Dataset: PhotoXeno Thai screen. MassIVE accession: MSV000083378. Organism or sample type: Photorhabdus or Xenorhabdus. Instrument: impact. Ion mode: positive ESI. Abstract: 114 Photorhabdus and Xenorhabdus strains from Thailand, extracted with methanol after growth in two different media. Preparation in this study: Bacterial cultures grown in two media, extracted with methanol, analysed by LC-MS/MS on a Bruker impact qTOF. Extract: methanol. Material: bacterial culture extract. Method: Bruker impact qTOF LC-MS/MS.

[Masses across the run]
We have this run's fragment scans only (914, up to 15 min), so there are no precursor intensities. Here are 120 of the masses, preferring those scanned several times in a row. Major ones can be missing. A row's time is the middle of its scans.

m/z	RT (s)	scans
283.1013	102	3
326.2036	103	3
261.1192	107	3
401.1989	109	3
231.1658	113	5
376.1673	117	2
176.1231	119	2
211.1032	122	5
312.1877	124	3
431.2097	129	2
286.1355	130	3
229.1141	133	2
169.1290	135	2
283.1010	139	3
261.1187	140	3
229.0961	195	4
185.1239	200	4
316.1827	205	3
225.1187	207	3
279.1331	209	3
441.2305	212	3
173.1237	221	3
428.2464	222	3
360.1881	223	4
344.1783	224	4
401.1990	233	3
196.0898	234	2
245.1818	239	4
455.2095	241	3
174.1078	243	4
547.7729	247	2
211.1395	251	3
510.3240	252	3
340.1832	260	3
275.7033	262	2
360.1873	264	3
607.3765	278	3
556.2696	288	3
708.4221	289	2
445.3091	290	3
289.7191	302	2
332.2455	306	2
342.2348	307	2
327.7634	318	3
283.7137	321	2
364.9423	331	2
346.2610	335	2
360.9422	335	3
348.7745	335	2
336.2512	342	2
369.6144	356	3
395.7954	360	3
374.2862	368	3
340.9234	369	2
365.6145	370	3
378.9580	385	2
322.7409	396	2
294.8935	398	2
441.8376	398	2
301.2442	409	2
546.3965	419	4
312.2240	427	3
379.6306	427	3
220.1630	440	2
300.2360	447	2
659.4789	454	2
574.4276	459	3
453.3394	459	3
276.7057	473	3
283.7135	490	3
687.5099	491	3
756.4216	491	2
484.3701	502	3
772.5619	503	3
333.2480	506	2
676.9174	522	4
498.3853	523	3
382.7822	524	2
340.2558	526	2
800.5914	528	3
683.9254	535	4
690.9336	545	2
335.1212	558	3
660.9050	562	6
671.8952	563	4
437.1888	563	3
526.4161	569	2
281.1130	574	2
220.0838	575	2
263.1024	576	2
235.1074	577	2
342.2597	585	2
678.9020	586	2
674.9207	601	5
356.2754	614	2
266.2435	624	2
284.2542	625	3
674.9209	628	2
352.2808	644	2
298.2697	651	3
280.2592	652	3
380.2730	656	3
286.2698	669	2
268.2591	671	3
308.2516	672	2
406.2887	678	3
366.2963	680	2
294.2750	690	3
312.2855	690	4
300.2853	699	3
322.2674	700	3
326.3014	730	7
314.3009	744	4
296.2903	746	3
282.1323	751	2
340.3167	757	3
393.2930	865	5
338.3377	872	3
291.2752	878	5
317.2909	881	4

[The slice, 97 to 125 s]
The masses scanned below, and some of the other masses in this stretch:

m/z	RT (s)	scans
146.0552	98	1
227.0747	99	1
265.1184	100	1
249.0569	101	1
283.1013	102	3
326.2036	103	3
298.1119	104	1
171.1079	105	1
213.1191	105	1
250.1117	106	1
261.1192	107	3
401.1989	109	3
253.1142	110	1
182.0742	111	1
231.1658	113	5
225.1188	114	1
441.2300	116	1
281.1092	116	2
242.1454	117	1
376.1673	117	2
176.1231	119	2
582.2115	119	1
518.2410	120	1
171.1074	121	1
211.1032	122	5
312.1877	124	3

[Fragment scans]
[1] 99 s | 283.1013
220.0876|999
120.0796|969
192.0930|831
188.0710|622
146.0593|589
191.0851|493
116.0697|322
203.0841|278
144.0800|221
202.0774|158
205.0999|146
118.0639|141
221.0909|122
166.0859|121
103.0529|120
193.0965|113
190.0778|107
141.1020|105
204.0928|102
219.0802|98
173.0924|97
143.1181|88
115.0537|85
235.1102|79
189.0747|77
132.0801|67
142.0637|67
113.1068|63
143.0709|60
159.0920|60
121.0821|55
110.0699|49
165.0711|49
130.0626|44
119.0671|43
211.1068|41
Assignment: Tentative composition C14H16N2NaO3+. This ion alone may not settle the call.

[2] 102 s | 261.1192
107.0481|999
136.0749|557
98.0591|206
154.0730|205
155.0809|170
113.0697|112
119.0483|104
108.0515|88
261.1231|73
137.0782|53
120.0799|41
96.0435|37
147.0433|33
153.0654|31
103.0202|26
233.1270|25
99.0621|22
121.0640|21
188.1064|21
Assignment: [M+H]+ of C14H16N2O3; probably cyclo(tyrosyl-prolyl), O=C1NC(Cc2ccc(O)cc2)C(=O)N2CCCC12 or a near isomer. Class: Carboxylic acids and derivatives.
Annotated peaks:
  m/z 98.0591 C5H8NO+
  m/z 107.0481 C7H7O+
  m/z 113.0697 C5H9N2O+
  m/z 119.0483 C8H7O+
  m/z 120.0799 C8H10N+
  m/z 136.0749 C8H10NO+
  m/z 155.0809 C7H11N2O2+
  m/z 261.1231 precursor

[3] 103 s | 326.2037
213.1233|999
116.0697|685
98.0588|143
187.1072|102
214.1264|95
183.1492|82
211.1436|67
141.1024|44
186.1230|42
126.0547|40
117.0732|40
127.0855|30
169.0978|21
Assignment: [M+H]+ of C16H27N3O4; a weak lead is Ile-Pro-Pro, CCC(C)C(N)C(=O)N1CCCC1C(=O)N1CCCC1C(=O)O or something close to it. Class: Polypeptides.
Annotated peaks:
  m/z 98.0588 C5H8NO+
  m/z 116.0697 C5H10NO2+
  m/z 141.1024 C7H13N2O+
  m/z 183.1492 C10H19N2O+
  m/z 186.1230 C8H16N3O2+
  m/z 187.1072 C8H15N2O3+
  m/z 211.1436 C11H19N2O2+
  m/z 213.1233 C10H17N2O3+
Chance of each structure for C16H27N3O4 [M+H]+:
  Ile-Pro-Pro, CCC(C)C(N)C(=O)N1CCCC1C(=O)N1CCCC1C(=O)O: 0.38
  Leu-Pro-Pro, CC(C)CC(N)C(=O)N1CCCC1C(=O)N1CCCC1C(=O)O: 0.30
  something else: 0.32

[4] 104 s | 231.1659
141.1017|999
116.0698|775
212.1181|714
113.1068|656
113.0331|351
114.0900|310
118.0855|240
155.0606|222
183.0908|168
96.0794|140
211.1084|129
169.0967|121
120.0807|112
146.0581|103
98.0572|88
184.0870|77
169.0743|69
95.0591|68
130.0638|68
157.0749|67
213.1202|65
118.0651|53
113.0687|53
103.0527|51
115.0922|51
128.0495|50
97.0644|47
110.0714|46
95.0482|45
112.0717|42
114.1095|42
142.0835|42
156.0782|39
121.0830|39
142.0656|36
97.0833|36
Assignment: Small ions: 113.1068 C6H13N2+. No confident formula. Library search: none.

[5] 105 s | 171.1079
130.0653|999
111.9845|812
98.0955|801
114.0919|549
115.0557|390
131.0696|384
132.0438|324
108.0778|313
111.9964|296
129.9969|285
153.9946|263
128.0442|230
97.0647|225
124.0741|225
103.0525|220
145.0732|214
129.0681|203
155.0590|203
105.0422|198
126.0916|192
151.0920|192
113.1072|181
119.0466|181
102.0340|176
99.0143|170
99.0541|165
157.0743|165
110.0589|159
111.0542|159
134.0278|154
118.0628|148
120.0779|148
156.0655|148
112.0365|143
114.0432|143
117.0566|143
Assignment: Small ions: 98.0955 C6H12N+. No confident formula. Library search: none.

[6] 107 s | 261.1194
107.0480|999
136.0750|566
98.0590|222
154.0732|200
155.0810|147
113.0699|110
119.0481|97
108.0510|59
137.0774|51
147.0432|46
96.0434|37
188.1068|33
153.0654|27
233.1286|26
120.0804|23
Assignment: [M+H]+ of C14H16N2O3; probably cyclo(tyrosyl-prolyl), O=C1NC(Cc2ccc(O)cc2)C(=O)N2CCCC12 or a near isomer. Class: Carboxylic acids and derivatives.
Annotated peaks:
  m/z 98.0590 C5H8NO+
  m/z 107.0480 C7H7O+
  m/z 113.0699 C5H9N2O+
  m/z 119.0481 C8H7O+
  m/z 136.0750 C8H10NO+
  m/z 147.0432 C9H7O2+
  m/z 155.0810 C7H11N2O2+

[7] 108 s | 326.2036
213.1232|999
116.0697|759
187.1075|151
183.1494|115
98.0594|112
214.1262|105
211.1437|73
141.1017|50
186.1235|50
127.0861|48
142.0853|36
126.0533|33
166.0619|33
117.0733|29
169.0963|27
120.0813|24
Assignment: [M+H]+ of C16H27N3O4; a weak lead is Ile-Pro-Pro, CCC(C)C(N)C(=O)N1CCCC1C(=O)N1CCCC1C(=O)O or something close to it. Class: Polypeptides.
Annotated peaks:
  m/z 98.0594 C5H8NO+
  m/z 116.0697 C5H10NO2+
  m/z 127.0861 C6H11N2O+
  m/z 141.1017 C7H13N2O+
  m/z 183.1494 C10H19N2O+
  m/z 186.1235 C8H16N3O2+
  m/z 187.1075 C8H15N2O3+
  m/z 211.1437 C11H19N2O2+
  m/z 213.1232 C10H17N2O3+
Chance of each structure for C16H27N3O4 [M+H]+:
  Ile-Pro-Pro, CCC(C)C(N)C(=O)N1CCCC1C(=O)N1CCCC1C(=O)O: 0.38
  Leu-Pro-Pro, CC(C)CC(N)C(=O)N1CCCC1C(=O)N1CCCC1C(=O)O: 0.30
  something else: 0.32

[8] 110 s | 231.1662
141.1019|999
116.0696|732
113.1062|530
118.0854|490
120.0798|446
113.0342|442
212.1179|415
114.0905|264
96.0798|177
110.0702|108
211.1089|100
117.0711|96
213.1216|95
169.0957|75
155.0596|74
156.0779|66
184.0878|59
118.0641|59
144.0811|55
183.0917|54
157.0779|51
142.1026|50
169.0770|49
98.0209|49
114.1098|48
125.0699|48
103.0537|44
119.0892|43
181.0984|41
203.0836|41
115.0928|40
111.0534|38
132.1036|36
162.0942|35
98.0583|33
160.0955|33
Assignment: Formula candidates: C11H23N2O3+, score 0.14. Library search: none.

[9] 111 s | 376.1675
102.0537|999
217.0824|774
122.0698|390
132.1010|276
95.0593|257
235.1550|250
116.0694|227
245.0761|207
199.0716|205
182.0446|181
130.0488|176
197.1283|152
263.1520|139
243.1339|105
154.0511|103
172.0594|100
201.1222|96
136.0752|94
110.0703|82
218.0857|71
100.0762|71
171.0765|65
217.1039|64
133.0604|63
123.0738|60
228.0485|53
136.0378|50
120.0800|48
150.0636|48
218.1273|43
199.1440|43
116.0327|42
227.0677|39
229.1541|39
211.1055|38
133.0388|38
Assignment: C15H26N3O8+; most likely C15H25N3O8 as [M+H]+. No structure assigned. Class: Polypeptides.
Annotated peaks:
  m/z 95.0593 C5H7N2+
  m/z 100.0762 C5H10NO+
  m/z 102.0537 C4H8NO2+
  m/z 110.0703 C5H8N3+
  m/z 116.0327 C4H6NO3+
  m/z 116.0694 C5H10NO2+
  m/z 120.0800 C8H10N+
  m/z 122.0698 C6H8N3+
  m/z 130.0488 C5H8NO3+
  m/z 132.1010 C6H14NO2+
  m/z 133.0604 C4H9N2O3+
  m/z 136.0378 C7H6NO2+
  m/z 136.0752 C8H10NO+
  m/z 150.0636 C7H8N3O+
  m/z 171.0765 C7H11N2O3+
  m/z 172.0594 C7H10NO4+
  m/z 182.0446 C8H8NO4+
  m/z 197.1283 C10H17N2O2+
  m/z 199.0716 C8H11N2O4+
  m/z 199.1440 C10H19N2O2+
  m/z 201.1222 C9H17N2O3+
  m/z 218.1273 C12H16N3O+
  m/z 228.0485 C9H10NO6+
  m/z 243.1339 C11H19N2O4+
  m/z 245.0761 C9H13N2O6+
Chance of each structure for C15H25N3O8 [M+H]+:
  Asp-Glu-Ile, CCC(C)C(NC(=O)C(CCC(=O)O)NC(=O)C(N)CC(=O)O)C(=O)O: 0.07
  Asp-Glu-Leu, CC(C)CC(NC(=O)C(CCC(=O)O)NC(=O)C(N)CC(=O)O)C(=O)O: 0.06
  something else: 0.87

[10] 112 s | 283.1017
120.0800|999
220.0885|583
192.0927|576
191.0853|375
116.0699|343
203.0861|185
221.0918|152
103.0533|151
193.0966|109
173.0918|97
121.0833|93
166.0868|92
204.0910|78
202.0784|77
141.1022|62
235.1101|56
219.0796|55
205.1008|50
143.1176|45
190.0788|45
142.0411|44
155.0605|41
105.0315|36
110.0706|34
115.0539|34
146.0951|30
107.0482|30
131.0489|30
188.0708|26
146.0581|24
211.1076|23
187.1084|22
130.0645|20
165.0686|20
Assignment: Composition C14H16N2NaO3+; not identified further. This ion alone may not settle the call.

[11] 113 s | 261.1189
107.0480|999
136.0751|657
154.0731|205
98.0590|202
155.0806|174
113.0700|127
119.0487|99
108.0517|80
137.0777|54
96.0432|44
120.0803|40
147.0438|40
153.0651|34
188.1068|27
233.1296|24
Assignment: [M+H]+ of C14H16N2O3; probably cyclo(tyrosyl-prolyl), O=C1NC(Cc2ccc(O)cc2)C(=O)N2CCCC12 or a near isomer. Class: Carboxylic acids and derivatives.
Annotated peaks:
  m/z 96.0432 C5H6NO+
  m/z 98.0590 C5H8NO+
  m/z 107.0480 C7H7O+
  m/z 113.0700 C5H9N2O+
  m/z 119.0487 C8H7O+
  m/z 120.0803 C8H10N+
  m/z 136.0751 C8H10NO+
  m/z 147.0438 C9H7O2+
  m/z 155.0806 C7H11N2O2+

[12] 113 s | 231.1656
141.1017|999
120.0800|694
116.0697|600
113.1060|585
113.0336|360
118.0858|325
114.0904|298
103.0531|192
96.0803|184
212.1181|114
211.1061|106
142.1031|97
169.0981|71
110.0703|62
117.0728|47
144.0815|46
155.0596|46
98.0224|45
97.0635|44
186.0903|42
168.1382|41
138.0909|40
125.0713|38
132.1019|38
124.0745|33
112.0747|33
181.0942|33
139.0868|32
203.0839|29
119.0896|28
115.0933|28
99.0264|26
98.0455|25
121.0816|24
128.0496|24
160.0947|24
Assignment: No confident formula. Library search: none.

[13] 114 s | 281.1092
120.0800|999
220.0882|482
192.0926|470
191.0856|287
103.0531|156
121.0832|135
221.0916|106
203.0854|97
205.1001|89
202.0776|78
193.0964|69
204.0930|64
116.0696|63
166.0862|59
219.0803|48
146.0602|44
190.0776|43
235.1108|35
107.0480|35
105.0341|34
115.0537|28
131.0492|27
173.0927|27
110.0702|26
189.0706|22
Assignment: Tentative composition C13H17N2O5+. A better scan would help confirm this. Some main peaks are unassigned, so the spectrum may be mixed.

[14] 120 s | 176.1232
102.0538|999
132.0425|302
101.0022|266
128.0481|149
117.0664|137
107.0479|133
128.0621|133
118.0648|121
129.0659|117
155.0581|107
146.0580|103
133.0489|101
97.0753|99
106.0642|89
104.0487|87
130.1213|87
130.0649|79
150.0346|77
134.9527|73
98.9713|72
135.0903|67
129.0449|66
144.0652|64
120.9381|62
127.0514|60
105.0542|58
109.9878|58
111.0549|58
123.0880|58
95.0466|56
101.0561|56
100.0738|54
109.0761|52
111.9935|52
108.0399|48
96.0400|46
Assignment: No confident formula. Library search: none.

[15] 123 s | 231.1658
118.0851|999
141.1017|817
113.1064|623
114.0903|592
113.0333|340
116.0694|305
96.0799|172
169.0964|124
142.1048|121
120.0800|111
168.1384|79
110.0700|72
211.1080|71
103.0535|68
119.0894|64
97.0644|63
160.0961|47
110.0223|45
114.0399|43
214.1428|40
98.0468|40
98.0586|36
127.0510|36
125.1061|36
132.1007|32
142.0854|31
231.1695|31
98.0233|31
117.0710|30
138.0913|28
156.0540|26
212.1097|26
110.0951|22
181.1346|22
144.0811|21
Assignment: No confident formula. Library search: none.

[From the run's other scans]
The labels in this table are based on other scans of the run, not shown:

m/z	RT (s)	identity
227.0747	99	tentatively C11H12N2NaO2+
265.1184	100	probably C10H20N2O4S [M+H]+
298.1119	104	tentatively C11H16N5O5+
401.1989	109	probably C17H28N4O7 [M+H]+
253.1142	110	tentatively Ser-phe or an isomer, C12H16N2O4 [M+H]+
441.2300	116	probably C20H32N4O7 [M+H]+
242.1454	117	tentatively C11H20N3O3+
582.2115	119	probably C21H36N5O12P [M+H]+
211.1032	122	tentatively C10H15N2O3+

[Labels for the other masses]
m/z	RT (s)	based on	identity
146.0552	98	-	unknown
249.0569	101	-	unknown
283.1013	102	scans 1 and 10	tentatively C14H16N2NaO3+
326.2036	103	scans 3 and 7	tentatively Ile-Pro-Pro or an isomer, C16H27N3O4 [M+H]+
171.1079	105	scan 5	unknown
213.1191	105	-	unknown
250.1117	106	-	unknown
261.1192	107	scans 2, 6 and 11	likely cyclo(tyrosyl-prolyl) or an isomer, C14H16N2O3 [M+H]+
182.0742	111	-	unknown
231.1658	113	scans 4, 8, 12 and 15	unknown
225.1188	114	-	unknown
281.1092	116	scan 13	tentatively C13H17N2O5+ (the spectrum may be mixed)
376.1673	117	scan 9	probably C15H25N3O8 [M+H]+
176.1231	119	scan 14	unknown
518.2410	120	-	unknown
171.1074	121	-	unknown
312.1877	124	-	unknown